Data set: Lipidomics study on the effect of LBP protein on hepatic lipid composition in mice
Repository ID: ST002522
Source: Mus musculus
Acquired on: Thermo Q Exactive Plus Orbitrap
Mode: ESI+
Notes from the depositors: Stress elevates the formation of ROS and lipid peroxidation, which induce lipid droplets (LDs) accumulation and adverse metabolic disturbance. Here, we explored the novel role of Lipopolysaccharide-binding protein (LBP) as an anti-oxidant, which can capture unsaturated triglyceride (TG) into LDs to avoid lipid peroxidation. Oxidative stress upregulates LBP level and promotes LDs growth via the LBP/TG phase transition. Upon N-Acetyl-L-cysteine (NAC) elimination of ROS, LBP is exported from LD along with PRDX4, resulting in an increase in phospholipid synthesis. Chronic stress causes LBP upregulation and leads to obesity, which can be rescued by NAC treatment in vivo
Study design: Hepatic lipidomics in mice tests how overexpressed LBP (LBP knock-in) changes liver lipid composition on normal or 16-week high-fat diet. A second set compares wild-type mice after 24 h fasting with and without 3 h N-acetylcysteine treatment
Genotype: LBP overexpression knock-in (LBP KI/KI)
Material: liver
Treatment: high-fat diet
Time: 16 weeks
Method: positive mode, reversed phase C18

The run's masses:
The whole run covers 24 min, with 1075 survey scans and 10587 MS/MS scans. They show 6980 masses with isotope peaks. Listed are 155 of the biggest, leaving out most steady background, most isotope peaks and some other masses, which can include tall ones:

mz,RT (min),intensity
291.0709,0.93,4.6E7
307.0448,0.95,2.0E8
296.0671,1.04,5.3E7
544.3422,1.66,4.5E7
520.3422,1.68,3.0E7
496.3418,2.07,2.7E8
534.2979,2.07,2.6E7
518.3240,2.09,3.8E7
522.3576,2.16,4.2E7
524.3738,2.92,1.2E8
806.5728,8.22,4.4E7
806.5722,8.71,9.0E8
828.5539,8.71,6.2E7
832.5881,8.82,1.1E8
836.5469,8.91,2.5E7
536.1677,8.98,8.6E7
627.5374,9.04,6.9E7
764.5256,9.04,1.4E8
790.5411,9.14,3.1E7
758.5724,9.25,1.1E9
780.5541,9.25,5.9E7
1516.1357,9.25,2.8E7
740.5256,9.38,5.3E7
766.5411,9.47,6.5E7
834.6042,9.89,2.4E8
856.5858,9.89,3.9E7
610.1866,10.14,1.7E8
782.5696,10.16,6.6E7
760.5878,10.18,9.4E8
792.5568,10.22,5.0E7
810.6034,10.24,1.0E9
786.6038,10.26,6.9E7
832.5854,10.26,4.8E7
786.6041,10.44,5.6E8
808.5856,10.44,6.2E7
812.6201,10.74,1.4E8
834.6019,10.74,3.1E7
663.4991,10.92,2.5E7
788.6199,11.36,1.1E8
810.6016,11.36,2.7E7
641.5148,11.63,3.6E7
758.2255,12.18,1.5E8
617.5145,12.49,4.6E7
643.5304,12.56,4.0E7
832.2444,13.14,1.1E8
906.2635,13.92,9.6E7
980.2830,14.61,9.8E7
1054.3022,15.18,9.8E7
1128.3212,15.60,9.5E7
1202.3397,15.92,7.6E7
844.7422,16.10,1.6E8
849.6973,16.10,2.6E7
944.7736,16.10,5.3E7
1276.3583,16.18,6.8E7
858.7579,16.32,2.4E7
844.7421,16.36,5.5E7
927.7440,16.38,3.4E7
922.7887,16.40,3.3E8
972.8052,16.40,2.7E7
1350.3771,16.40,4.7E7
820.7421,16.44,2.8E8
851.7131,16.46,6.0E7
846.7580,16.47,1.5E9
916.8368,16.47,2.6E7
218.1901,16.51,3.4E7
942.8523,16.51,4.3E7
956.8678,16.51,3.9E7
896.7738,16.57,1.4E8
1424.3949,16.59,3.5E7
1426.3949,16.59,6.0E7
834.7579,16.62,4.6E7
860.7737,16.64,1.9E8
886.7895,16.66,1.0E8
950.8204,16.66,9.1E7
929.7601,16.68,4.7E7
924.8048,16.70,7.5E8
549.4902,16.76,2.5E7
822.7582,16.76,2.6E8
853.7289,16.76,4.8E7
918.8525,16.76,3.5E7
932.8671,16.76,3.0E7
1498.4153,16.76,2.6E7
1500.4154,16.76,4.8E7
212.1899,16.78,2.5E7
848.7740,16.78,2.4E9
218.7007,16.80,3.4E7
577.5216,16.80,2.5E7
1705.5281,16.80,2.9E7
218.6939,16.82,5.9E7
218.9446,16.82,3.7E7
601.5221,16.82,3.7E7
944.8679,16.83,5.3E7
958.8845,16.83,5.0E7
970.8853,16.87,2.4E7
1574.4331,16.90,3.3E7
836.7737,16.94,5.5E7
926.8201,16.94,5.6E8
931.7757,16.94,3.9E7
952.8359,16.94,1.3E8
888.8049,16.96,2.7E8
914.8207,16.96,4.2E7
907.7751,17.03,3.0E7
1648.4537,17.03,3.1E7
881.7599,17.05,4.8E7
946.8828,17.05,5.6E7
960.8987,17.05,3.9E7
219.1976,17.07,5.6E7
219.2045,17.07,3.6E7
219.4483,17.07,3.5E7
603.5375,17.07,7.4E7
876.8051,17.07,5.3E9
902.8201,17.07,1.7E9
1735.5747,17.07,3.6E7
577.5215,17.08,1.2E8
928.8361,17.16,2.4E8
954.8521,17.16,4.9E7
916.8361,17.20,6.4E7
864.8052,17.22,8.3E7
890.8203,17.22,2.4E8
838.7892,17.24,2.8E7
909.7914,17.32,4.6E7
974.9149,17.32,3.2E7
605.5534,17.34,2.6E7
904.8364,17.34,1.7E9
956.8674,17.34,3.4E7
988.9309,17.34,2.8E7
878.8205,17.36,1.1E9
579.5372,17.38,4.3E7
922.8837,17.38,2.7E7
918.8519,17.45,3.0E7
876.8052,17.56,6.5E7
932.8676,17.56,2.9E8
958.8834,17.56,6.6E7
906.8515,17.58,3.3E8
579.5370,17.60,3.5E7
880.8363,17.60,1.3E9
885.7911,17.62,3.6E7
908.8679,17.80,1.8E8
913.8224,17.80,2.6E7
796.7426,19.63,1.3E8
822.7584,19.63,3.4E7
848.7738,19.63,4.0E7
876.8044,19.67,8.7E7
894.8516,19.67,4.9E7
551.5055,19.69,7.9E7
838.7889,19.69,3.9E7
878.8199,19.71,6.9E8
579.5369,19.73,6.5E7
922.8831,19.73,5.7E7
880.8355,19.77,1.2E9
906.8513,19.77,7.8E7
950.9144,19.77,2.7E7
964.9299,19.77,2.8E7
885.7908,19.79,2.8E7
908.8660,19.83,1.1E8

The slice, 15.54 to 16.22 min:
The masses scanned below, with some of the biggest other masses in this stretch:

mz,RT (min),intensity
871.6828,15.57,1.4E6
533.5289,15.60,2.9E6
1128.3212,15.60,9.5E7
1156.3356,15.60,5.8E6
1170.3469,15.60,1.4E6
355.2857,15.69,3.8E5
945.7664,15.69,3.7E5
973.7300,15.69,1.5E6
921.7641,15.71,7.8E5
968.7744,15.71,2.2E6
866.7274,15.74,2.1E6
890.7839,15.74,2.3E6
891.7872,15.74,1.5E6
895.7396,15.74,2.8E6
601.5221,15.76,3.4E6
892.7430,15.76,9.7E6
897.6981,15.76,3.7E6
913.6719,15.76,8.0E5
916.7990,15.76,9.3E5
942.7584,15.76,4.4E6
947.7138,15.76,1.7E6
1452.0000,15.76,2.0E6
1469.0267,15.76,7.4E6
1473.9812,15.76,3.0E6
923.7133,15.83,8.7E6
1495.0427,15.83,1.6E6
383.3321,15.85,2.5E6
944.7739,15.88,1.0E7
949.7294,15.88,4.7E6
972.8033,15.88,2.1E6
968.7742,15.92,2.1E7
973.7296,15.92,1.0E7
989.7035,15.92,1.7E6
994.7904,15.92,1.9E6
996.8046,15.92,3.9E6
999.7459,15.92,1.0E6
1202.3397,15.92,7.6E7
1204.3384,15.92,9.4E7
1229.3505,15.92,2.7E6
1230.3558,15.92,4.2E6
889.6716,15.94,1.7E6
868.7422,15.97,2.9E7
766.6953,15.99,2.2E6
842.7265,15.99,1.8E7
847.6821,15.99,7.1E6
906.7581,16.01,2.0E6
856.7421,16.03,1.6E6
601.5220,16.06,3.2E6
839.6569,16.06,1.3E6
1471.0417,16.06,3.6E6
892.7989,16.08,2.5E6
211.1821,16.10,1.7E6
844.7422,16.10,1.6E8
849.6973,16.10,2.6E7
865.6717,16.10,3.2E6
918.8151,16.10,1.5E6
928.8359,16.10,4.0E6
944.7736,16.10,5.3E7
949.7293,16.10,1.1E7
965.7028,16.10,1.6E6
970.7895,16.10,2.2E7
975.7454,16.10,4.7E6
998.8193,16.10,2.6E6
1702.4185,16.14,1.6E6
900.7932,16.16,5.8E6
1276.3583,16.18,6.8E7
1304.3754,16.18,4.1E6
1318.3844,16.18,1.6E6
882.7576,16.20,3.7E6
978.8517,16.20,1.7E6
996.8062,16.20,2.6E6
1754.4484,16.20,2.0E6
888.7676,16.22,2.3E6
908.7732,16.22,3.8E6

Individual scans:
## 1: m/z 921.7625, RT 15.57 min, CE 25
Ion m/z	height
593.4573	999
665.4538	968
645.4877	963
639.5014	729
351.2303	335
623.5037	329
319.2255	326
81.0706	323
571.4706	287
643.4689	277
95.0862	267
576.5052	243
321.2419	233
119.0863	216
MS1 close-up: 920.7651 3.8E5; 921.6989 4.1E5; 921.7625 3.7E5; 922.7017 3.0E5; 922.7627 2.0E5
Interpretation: By mass alone: 119.0863 C9H11+, 95.0862 C7H11+, 81.0706 C6H9+. Formula: undetermined. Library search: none. The spectrum may be mixed.

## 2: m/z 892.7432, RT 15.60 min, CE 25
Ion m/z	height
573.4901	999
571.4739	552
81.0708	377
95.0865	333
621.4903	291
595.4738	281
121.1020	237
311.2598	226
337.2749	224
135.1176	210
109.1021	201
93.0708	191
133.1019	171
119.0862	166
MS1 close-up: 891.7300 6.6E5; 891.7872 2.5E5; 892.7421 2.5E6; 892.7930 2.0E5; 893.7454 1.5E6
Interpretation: Level 3: TG 54:8 | C57H94O6 | [M+NH4]+.
Peaks: 81.0708 C6H9+; 93.0708 C7H9+; 95.0865 C7H11+; 109.1021 C8H13+; 119.0862 C9H11+; 121.1020 C9H13+; 133.1019 C10H13+; 135.1176 C10H15+; 311.2598 C19H35O3+; 573.4901 C37H65O4+; 621.4903 C41H65O4+

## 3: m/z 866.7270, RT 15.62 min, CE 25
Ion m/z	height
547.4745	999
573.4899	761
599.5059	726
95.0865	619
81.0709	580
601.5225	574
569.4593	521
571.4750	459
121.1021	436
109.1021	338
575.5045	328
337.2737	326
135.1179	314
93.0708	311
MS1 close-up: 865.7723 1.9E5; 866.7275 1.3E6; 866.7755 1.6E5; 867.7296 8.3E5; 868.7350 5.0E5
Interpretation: Level 3: TG 52:7 | C55H92O6 | [M+NH4]+.
Peaks: 81.0709 C6H9+; 93.0708 C7H9+; 95.0865 C7H11+; 109.1021 C8H13+; 121.1021 C9H13+; 135.1179 C10H15+; 547.4745 C35H63O4+; 569.4593 C37H61O4+; 571.4750 C37H63O4+; 599.5059 C39H67O4+; 601.5225 C39H69O4+

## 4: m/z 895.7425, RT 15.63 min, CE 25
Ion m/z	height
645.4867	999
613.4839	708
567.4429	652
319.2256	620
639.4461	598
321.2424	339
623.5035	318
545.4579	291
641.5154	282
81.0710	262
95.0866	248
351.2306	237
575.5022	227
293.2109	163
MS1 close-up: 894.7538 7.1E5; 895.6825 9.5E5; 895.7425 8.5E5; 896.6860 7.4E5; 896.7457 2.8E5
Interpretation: Ion formula C55H100NaO7+; adduct and structure open. Confidence 0.95. Likely class: Glycerolipids. This scan alone may not settle the call. The spectrum may be mixed.
Peaks: 81.0710 C6H9+; 95.0866 C7H11+; 293.2109 C16H30NaO3+; 321.2424 C18H34NaO3+; 545.4579 C33H62NaO4+; 567.4429 C35H60NaO4+; 613.4839 C37H66NaO5+; 623.5035 C39H68NaO4+; 641.5154 C39H70NaO5+

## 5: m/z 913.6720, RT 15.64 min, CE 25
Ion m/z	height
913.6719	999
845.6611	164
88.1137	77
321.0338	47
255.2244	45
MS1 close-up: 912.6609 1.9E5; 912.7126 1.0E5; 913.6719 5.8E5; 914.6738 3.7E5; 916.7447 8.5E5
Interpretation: Appears at about the same time as scan 2, and together they fit one molecule, C57H94O6, as [M+NH4]+ there and [M+K]+ here. That would make the ion C57H94KO6+.

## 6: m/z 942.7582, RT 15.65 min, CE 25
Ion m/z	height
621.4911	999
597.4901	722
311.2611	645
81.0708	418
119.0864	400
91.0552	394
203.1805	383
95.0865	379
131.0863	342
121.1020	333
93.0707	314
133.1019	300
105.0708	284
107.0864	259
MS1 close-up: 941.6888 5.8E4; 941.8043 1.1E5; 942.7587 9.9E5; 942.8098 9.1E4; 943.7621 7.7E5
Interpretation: Ion C61H100NO6+, likely [M+NH4]+ of C61H96O6; structure open. Confidence 1.00. Likely class: Glycerolipids.
Peaks: 81.0708 C6H9+; 91.0552 C7H7+; 93.0707 C7H9+; 95.0865 C7H11+; 105.0708 C8H9+; 107.0864 C8H11+; 119.0864 C9H11+; 121.1020 C9H13+; 131.0863 C10H11+; 133.1019 C10H13+; 203.1805 C15H23+; 311.2611 C19H35O3+; 597.4901 C39H65O4+; 621.4911 C41H65O4+

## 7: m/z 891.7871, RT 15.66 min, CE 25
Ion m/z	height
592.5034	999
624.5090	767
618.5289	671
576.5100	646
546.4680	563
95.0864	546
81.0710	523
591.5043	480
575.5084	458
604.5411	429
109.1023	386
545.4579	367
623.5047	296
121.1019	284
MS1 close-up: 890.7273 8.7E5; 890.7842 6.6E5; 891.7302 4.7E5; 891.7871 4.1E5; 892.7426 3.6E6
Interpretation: Ion formula C55H104NO7+; adduct and structure open. What was isolated is the M+1 isotope of that ion. Confidence 0.94. The spectrum may be mixed.

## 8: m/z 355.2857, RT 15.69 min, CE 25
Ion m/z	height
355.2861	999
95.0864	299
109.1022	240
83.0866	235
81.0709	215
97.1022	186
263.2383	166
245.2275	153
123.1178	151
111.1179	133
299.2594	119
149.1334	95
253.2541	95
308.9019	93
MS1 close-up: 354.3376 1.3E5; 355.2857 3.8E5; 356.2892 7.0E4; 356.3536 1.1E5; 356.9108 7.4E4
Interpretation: Ion formula C21H39O4+; adduct and structure open. Confidence 1.00.
Peaks: 81.0709 C6H9+; 83.0866 C6H11+; 95.0864 C7H11+; 97.1022 C7H13+; 109.1022 C8H13+; 111.1179 C8H15+; 123.1178 C9H15+; 149.1334 C11H17+; 245.2275 C18H29+; 253.2541 C17H33O+; 263.2383 C18H31O+ loss of C3H8O3; 299.2594 C18H35O3+ loss of C3H4O; 355.2861 C21H39O4+ (precursor)

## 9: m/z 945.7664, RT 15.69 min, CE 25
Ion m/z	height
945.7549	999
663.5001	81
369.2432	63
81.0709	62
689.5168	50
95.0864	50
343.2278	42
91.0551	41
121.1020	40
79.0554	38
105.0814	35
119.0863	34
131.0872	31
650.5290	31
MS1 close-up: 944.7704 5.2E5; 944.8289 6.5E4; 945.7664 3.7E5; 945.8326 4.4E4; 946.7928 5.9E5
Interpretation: By mass alone: 131.0872 C10H11+, 121.1020 C9H13+, 119.0863 C9H11+, 95.0864 C7H11+, 91.0551 C7H7+, 81.0709 C6H9+, 79.0554 C6H7+. Possible markers: 91.0551 (benzyl or tropylium). Formula: undetermined. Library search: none.

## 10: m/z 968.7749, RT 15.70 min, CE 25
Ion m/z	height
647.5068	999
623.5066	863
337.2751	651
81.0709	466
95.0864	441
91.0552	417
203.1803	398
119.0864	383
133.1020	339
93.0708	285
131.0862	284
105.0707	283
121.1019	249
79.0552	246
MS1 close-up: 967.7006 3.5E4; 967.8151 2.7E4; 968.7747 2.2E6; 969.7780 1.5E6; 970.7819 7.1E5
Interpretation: triacylglycerol; TG 60:12; C63H98O6; [M+NH4]+. Only the total of carbons and double bonds is known.
Peaks: 79.0552 C6H7+; 81.0709 C6H9+; 91.0552 C7H7+; 93.0708 C7H9+; 95.0864 C7H11+; 105.0707 C8H9+; 119.0864 C9H11+; 121.1019 C9H13+; 131.0862 C10H11+; 133.1020 C10H13+; 203.1803 C15H23+; 337.2751 C21H37O3+; 623.5066 C41H67O4+; 647.5068 C43H67O4+

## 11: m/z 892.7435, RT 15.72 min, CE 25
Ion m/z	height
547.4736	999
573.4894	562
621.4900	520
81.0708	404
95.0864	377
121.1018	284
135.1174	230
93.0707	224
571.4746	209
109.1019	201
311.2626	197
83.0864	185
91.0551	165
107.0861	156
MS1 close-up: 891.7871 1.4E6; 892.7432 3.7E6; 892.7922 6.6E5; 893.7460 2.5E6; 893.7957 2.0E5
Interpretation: [M+NH4]+ of TG 54:8, C57H94O6 (rule-based lipid annotation). Sum composition; the individual chains are not resolved.
Peaks: 81.0708 C6H9+; 83.0864 C6H11+; 91.0551 C7H7+; 93.0707 C7H9+; 95.0864 C7H11+; 107.0861 C8H11+; 109.1019 C8H13+; 121.1018 C9H13+; 135.1174 C10H15+; 311.2626 C22H33N+•; 571.4746 C37H63O4+

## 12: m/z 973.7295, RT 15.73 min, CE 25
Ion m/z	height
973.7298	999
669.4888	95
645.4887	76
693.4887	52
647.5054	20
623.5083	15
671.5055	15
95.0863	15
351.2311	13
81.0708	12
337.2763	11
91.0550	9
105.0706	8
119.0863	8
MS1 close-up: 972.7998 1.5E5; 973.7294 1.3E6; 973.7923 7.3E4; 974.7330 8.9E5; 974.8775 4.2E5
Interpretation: Appears at about the same time as scan 10, and the two masses fit one molecule, C63H98O6, as [M+NH4]+ there and [M+Na]+ here. That would make the ion C63H98NaO6+.
Peaks: 81.0708 C6H9+; 91.0550 C7H7+; 95.0863 C7H11+; 105.0706 C8H9+; 119.0863 C9H11+; 337.2763 C21H37O3+; 351.2311 C22H32NaO2+; 645.4887 C41H66NaO4+; 647.5054 C41H68NaO4+; 669.4888 C43H66NaO4+; 671.5055 C43H68NaO4+; 693.4887 C45H66NaO4+; 973.7298 C63H98NaO6+ (precursor)

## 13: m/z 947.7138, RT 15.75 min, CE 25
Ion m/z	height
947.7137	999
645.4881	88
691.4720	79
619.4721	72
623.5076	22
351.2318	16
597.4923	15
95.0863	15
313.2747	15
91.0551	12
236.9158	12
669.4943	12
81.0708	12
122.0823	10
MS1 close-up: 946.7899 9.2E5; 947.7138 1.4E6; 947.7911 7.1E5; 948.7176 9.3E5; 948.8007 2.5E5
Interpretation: Elutes with scan 6, and together they fit one molecule, C61H96O6, as [M+NH4]+ there and [M+Na]+ here. That would make the ion C61H96NaO6+.
Peaks: 81.0708 C6H9+; 91.0551 C7H7+; 95.0863 C7H11+; 351.2318 C22H32NaO2+; 645.4881 C41H66NaO4+; 669.4943 C45H65O4+; 947.7137 C61H96NaO6+ (precursor)

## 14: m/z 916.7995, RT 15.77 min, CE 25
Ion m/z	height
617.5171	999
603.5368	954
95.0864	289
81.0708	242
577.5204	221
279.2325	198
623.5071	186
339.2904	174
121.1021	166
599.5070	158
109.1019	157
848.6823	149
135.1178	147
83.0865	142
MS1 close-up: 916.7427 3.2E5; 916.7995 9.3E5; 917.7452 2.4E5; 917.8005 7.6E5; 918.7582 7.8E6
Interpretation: Tentative composition C57H106NO7+.
Peaks: 81.0708 C6H9+; 83.0865 C6H11+; 95.0864 C7H11+; 109.1019 C8H13+; 121.1021 C9H13+; 135.1178 C10H15+; 599.5070 C39H67O4+; 617.5171 C39H69O5+

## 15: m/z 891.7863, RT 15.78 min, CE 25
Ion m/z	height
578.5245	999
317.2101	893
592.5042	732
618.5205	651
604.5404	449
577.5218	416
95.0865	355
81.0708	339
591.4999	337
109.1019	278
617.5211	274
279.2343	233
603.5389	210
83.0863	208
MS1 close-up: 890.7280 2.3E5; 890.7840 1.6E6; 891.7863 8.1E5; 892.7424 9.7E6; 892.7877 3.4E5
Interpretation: Tentative composition C55H104NO7+. What was isolated is the M+1 isotope of that ion.

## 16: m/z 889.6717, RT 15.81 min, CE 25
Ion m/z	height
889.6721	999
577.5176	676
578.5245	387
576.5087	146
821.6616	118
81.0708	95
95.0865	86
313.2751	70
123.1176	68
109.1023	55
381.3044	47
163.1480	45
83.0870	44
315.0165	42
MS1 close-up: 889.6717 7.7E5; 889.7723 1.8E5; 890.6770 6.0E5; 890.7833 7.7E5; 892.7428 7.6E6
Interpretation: Tentative composition C55H94KO6+.
Peaks: 81.0708 C6H9+; 83.0870 C6H11+; 95.0865 C7H11+; 109.1023 C8H13+; 123.1176 C9H15+; 313.2751 C19H37O3+; 381.3044 C23H41O4+; 576.5087 C39H69K+•; 577.5176 C39H70K+; 578.5245 C39H71K+•; 889.6721 C55H94KO6+ (precursor)

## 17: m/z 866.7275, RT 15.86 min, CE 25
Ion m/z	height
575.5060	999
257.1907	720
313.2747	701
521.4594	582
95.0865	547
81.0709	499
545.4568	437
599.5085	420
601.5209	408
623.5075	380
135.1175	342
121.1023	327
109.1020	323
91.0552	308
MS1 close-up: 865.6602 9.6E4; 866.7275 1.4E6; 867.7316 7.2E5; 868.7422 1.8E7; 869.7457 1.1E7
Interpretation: [M+NH4]+ of TG 52:7, C55H92O6 (rule-based lipid annotation). Only the total of carbons and double bonds is known.
Peaks: 81.0709 C6H9+; 91.0552 C7H7+; 95.0865 C7H11+; 109.1020 C8H13+; 121.1023 C9H13+; 135.1175 C10H15+; 521.4594 C33H61O4+; 575.5060 C37H67O4+; 599.5085 C39H67O4+; 623.5075 C41H67O4+

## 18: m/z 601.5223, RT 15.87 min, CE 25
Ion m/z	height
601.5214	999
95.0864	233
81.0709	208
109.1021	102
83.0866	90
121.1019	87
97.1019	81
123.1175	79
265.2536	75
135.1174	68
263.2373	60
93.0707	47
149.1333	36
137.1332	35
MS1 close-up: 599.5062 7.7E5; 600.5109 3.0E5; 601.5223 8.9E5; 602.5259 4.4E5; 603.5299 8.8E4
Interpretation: This mass peaks at the same time as that of scan 3, whose fragments include this mass, so it may be a piece broken off in the ion source. Without that clue: Ion C39H69O4+, likely [M+H-H2O]+ of C39H70O5; structure open. Confidence 0.95. Likely class: Glycerolipids.
Peaks: 81.0709 C6H9+; 83.0866 C6H11+; 93.0707 C7H9+; 95.0864 C7H11+; 97.1019 C7H13+; 109.1021 C8H13+; 121.1019 C9H13+; 123.1175 C9H15+; 135.1174 C10H15+; 137.1332 C10H17+; 149.1333 C11H17+; 601.5214 C39H69O4+ (precursor)

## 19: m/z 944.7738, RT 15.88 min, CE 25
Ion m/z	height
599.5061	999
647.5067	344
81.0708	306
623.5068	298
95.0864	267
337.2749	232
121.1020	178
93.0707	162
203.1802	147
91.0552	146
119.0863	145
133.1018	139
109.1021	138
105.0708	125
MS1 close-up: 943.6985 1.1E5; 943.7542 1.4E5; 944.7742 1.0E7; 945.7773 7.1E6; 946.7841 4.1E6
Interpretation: Level 3: TG 58:10 | C61H98O6 | [M+NH4]+. Sum composition; the individual chains are not resolved.
Peaks: 81.0708 C6H9+; 91.0552 C7H7+; 93.0707 C7H9+; 95.0864 C7H11+; 105.0708 C8H9+; 109.1021 C8H13+; 119.0863 C9H11+; 121.1020 C9H13+; 133.1018 C10H13+; 203.1802 C15H23+; 599.5061 C39H67O4+; 623.5068 C41H67O4+; 647.5067 C43H67O4+

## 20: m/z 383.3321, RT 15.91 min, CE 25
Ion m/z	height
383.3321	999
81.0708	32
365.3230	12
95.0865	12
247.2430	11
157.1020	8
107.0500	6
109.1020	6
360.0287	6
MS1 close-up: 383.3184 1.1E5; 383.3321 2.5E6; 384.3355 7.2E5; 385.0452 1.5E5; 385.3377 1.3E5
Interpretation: Ion formula C27H43O+; adduct and structure open. Confidence 1.00.
Peaks: 81.0708 C6H9+; 95.0865 C7H11+; 107.0500 C7H7O+; 109.1020 C8H13+; 157.1020 C12H13+; 247.2430 C18H31+; 365.3230 C27H41+ loss of H2O; 383.3321 C27H43O+ (precursor)

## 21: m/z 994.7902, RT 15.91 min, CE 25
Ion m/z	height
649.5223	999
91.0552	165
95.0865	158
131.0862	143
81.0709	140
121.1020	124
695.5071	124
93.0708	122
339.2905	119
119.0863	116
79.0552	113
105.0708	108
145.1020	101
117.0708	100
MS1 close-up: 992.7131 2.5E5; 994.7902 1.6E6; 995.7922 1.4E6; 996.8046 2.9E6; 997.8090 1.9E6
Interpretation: Tentative composition C65H104NO6+.
Peaks: 79.0552 C6H7+; 81.0709 C6H9+; 91.0552 C7H7+; 93.0708 C7H9+; 95.0865 C7H11+; 105.0708 C8H9+; 117.0708 C9H9+; 119.0863 C9H11+; 121.1020 C9H13+; 131.0862 C10H11+; 145.1020 C11H13+; 649.5223 C43H69O4+; 695.5071 C47H67O4+

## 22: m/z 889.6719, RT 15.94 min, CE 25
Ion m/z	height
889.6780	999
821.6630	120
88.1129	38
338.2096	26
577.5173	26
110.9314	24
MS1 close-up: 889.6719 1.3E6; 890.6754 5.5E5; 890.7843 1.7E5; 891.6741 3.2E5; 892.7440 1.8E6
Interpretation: Ion formula C55H94KO6+; adduct and structure open. Another ion of the same compound would help confirm this.

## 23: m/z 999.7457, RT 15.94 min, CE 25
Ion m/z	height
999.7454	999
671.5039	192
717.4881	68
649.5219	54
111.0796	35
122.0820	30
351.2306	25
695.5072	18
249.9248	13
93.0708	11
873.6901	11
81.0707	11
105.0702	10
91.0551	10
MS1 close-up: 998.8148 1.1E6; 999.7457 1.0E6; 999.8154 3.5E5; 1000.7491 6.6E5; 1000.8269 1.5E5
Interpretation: Ion C65H100NaO6+, likely [M+Na]+ of C65H100O6; structure open. Confidence 0.91. Likely class: Glycerolipids.
Peaks: 81.0707 C6H9+; 91.0551 C7H7+; 93.0708 C7H9+; 105.0702 C8H9+; 111.0796 C5H12NaO+; 671.5039 C43H68NaO4+; 999.7454 C65H100NaO6+ (precursor)

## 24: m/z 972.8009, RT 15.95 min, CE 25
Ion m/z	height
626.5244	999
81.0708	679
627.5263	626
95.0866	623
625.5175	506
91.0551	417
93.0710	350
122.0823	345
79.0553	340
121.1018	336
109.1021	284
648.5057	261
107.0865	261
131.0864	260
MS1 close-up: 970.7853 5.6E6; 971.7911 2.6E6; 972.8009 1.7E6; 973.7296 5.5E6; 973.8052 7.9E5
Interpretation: Ion formula C63H106NO6+; adduct and structure open. Confidence 0.97. Likely class: Glycerolipids. This scan alone may not settle the call.
Peaks: 79.0553 C6H7+; 81.0708 C6H9+; 91.0551 C7H7+; 93.0710 C7H9+; 95.0866 C7H11+; 107.0865 C8H11+; 109.1021 C8H13+; 121.1018 C9H13+; 131.0864 C10H11+; 627.5263 C40H69NO4+•; 648.5057 C42H66NO4+

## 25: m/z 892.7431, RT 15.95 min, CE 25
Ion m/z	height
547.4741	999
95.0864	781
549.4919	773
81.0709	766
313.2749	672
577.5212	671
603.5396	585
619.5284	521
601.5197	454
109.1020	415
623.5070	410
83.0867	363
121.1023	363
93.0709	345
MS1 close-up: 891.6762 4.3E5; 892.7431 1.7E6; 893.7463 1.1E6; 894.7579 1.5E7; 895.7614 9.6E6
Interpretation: Lipid: TG 54:8 (C57H94O6, [M+NH4]+).
Peaks: 81.0709 C6H9+; 83.0867 C6H11+; 93.0709 C7H9+; 95.0864 C7H11+; 109.1020 C8H13+; 121.1023 C9H13+; 549.4919 C35H65O4+; 603.5396 C39H71O4+; 623.5070 C41H67O4+

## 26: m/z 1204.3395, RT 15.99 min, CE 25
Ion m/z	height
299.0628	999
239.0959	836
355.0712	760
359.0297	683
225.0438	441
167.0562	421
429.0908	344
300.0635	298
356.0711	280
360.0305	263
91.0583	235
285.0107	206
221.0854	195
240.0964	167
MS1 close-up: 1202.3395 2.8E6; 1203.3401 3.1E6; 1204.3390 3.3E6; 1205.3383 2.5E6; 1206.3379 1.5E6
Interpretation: Likely siloxane background ion. Confidence 0.95.

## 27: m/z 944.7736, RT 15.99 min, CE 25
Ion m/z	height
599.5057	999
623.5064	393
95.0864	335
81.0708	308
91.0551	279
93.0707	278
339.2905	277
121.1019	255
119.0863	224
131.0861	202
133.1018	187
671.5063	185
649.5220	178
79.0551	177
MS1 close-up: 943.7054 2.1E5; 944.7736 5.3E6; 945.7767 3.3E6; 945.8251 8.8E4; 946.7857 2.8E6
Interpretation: Ion formula C61H102NO6+; adduct and structure open. Confidence 1.00. Likely class: Glycerolipids.
Peaks: 79.0551 C6H7+; 81.0708 C6H9+; 91.0551 C7H7+; 93.0707 C7H9+; 95.0864 C7H11+; 119.0863 C9H11+; 121.1019 C9H13+; 131.0861 C10H11+; 133.1018 C10H13+; 623.5064 C41H67O4+; 649.5220 C43H69O4+; 671.5063 C45H67O4+

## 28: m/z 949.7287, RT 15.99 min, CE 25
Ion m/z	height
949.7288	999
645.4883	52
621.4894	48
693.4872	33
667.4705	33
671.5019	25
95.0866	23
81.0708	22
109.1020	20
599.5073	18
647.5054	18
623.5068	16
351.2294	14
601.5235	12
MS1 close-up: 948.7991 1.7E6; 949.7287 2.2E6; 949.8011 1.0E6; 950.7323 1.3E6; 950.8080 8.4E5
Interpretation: Elutes with scan 19, and the two masses fit one molecule, C61H98O6, as [M+NH4]+ there and [M+Na]+ here. The ion is then C61H98NaO6+.
Peaks: 81.0708 C6H9+; 95.0866 C7H11+; 109.1020 C8H13+; 621.4894 C39H66NaO4+; 645.4883 C41H66NaO4+; 647.5054 C41H68NaO4+; 949.7288 C61H98NaO6+ (precursor)

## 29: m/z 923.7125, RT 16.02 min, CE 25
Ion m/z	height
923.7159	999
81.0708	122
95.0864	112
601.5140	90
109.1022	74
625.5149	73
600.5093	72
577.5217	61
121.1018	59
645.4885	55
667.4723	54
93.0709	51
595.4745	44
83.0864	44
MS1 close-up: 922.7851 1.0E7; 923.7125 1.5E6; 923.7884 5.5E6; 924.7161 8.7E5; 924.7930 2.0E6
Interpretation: Tentative composition C59H96NaO6+. The spectrum may be mixed.
Peaks: 81.0708 C6H9+; 83.0864 C6H11+; 93.0709 C7H9+; 95.0864 C7H11+; 109.1022 C8H13+; 121.1018 C9H13+; 645.4885 C41H66NaO4+; 923.7159 C59H96NaO6+ (precursor)

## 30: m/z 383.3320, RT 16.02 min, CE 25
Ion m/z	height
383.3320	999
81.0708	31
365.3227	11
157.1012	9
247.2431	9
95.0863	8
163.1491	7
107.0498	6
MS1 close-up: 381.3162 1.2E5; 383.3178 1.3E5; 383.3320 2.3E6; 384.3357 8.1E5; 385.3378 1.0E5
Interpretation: Ion formula C27H43O+; adduct and structure open. Confidence 1.00. Likely class: Steroids and steroid derivatives.
Peaks: 81.0708 C6H9+; 95.0863 C7H11+; 107.0498 C7H7O+; 163.1491 C12H19+; 247.2431 C18H31+; 365.3227 C27H41+ loss of H2O; 383.3320 C27H43O+ (precursor)

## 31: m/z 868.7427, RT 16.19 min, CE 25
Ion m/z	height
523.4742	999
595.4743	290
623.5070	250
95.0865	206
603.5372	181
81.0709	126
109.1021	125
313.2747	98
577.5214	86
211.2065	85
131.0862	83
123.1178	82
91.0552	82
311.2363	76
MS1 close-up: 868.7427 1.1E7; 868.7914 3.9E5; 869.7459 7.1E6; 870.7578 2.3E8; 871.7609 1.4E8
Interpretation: [M+NH4]+ of TG 52:6, C55H94O6 (rule-based lipid annotation).
Peaks: 81.0709 C6H9+; 91.0552 C7H7+; 95.0865 C7H11+; 109.1021 C8H13+; 123.1178 C9H15+; 131.0862 C10H11+; 211.2065 C14H27O+; 523.4742 C33H63O4+; 577.5214 C37H69O4+; 603.5372 C39H71O4+; 623.5070 C41H67O4+

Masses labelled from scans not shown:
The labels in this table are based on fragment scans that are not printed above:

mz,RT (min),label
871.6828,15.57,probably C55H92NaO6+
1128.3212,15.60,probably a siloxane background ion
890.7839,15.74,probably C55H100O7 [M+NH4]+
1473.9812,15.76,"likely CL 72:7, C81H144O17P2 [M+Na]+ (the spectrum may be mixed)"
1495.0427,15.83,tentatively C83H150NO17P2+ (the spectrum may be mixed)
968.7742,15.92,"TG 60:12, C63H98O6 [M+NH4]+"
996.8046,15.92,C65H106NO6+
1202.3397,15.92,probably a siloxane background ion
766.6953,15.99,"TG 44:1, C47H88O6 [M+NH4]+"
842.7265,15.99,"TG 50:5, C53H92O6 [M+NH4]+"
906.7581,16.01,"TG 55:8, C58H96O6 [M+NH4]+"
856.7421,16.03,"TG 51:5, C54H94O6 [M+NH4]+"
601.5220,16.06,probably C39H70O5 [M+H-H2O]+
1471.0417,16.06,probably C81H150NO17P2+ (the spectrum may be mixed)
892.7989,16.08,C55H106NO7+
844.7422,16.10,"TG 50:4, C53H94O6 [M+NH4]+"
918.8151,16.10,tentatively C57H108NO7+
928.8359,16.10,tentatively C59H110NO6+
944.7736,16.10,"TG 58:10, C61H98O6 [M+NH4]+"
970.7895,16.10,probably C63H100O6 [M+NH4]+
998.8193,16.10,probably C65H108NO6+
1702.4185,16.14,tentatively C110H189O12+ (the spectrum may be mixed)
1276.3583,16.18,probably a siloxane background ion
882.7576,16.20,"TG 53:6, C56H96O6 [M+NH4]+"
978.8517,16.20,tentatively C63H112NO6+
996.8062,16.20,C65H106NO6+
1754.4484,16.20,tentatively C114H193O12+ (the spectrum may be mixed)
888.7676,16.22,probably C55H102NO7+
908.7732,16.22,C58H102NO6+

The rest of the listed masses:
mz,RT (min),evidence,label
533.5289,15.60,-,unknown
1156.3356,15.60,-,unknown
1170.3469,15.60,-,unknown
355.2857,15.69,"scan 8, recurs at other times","C21H39O4+ (perhaps background, or a peak's tail)"
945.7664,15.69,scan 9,unknown
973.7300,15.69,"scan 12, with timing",probably [M+Na]+ of the molecule that gives 968.7744 (TG 60:12)
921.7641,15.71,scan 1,unknown
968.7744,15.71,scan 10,"TG 60:12, C63H98O6 [M+NH4]+"
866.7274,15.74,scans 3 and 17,"TG 52:7, C55H92O6 [M+NH4]+"
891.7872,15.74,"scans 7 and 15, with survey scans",probably an isotope peak of 890.7839
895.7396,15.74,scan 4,probably C55H100NaO7+ (the spectrum may be mixed)
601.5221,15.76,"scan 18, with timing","C39H69O4+, probably an in-source fragment of the molecule that gives 866.7274 (TG 52:7)"
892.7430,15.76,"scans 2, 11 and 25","TG 54:8, C57H94O6 [M+NH4]+"
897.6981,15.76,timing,probably [M+Na]+ of the molecule that gives 892.7430 (TG 54:8)
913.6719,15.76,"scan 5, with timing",probably [M+K]+ of the molecule that gives 892.7430 (TG 54:8)
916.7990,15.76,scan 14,tentatively C57H106NO7+
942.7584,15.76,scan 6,probably C61H96O6 [M+NH4]+
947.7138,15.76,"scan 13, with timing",probably [M+Na]+ of the molecule that gives 942.7584 (C61H96O6)
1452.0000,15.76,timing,probably [M+H]+ of the molecule that gives 1473.9812 (likely CL 72:7)
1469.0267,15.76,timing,probably [M+NH4]+ of the molecule that gives 1473.9812 (likely CL 72:7)
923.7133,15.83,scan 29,tentatively C59H96NaO6+ (the spectrum may be mixed)
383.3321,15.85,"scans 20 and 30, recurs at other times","C27H43O+ (perhaps background, or a peak's tail)"
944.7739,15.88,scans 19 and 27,"TG 58:10, C61H98O6 [M+NH4]+"
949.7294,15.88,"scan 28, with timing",probably [M+Na]+ of the molecule that gives 944.7739 (TG 58:10)
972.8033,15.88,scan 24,probably C63H106NO6+
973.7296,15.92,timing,probably [M+Na]+ of the molecule that gives 968.7742 (TG 60:12)
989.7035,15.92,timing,probably [M+K]+ of the molecule that gives 968.7742 (TG 60:12)
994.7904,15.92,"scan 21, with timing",probably [M+NH4]+ of the molecule that gives 999.7459 (C65H100O6)
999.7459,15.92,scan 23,probably C65H100O6 [M+Na]+
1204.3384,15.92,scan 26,probably a siloxane background ion
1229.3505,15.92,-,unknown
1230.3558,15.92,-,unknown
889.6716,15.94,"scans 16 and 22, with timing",probably [M+K]+ of the molecule that gives 868.7422 (TG 52:6)
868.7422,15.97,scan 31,"TG 52:6, C55H94O6 [M+NH4]+"
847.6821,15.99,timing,probably [M+Na]+ of the molecule that gives 842.7265 (TG 50:5)
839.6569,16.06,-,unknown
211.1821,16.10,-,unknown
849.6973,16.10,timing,probably [M+Na]+ of the molecule that gives 844.7422 (TG 50:4)
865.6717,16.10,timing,probably [M+K]+ of the molecule that gives 844.7422 (TG 50:4)
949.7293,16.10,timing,probably [M+Na]+ of the molecule that gives 944.7736 (TG 58:10)
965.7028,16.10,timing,probably [M+K]+ of the molecule that gives 944.7736 (TG 58:10)
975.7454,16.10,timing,probably [M+Na]+ of the molecule that gives 970.7895 (C63H100O6)
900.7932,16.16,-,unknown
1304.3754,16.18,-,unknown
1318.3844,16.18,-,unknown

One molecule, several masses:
- At 15.71 min, 2 masses probably come from one molecule, TG 60:12 (C63H98O6): 968.7744 [M+NH4]+ and 973.7300 [M+Na]+.
- At 15.74 min, 2 masses probably come from one molecule, TG 52:7 (C55H92O6): 866.7274 [M+NH4]+ and 601.5221 fragment.
- At 15.76 min, 3 masses probably come from one molecule, TG 54:8 (C57H94O6): 892.7430 [M+NH4]+, 897.6981 [M+Na]+ and 913.6719 [M+K]+.
- At 15.76 min, 3 masses probably come from one molecule, likely CL 72:7 (C81H144O17P2): 1473.9812 [M+Na]+, 1452.0000 [M+H]+ and 1469.0267 [M+NH4]+.
- At 15.76 min, 2 masses probably come from one molecule, C61H96O6: 942.7584 [M+NH4]+ and 947.7138 [M+Na]+.
- At 15.88 min, 2 masses probably come from one molecule, TG 58:10 (C61H98O6): 944.7739 [M+NH4]+ and 949.7294 [M+Na]+.
- At 15.92 min, 3 masses probably come from one molecule, TG 60:12 (C63H98O6): 968.7742 [M+NH4]+, 973.7296 [M+Na]+ and 989.7035 [M+K]+.
- At 15.92 min, 2 masses probably come from one molecule, C65H100O6: 999.7459 [M+Na]+ and 994.7904 [M+NH4]+.
- At 15.97 min, 2 masses probably come from one molecule, TG 52:6 (C55H94O6): 868.7422 [M+NH4]+ and 889.6716 [M+K]+.
- At 15.99 min, 2 masses probably come from one molecule, TG 50:5 (C53H92O6): 842.7265 [M+NH4]+ and 847.6821 [M+Na]+.
- At 16.10 min, 3 masses probably come from one molecule, TG 50:4 (C53H94O6): 844.7422 [M+NH4]+, 849.6973 [M+Na]+ and 865.6717 [M+K]+.
- At 16.10 min, 3 masses probably come from one molecule, TG 58:10 (C61H98O6): 944.7736 [M+NH4]+, 949.7293 [M+Na]+ and 965.7028 [M+K]+.
- At 16.10 min, 2 masses probably come from one molecule, C63H100O6: 970.7895 [M+NH4]+ and 975.7454 [M+Na]+.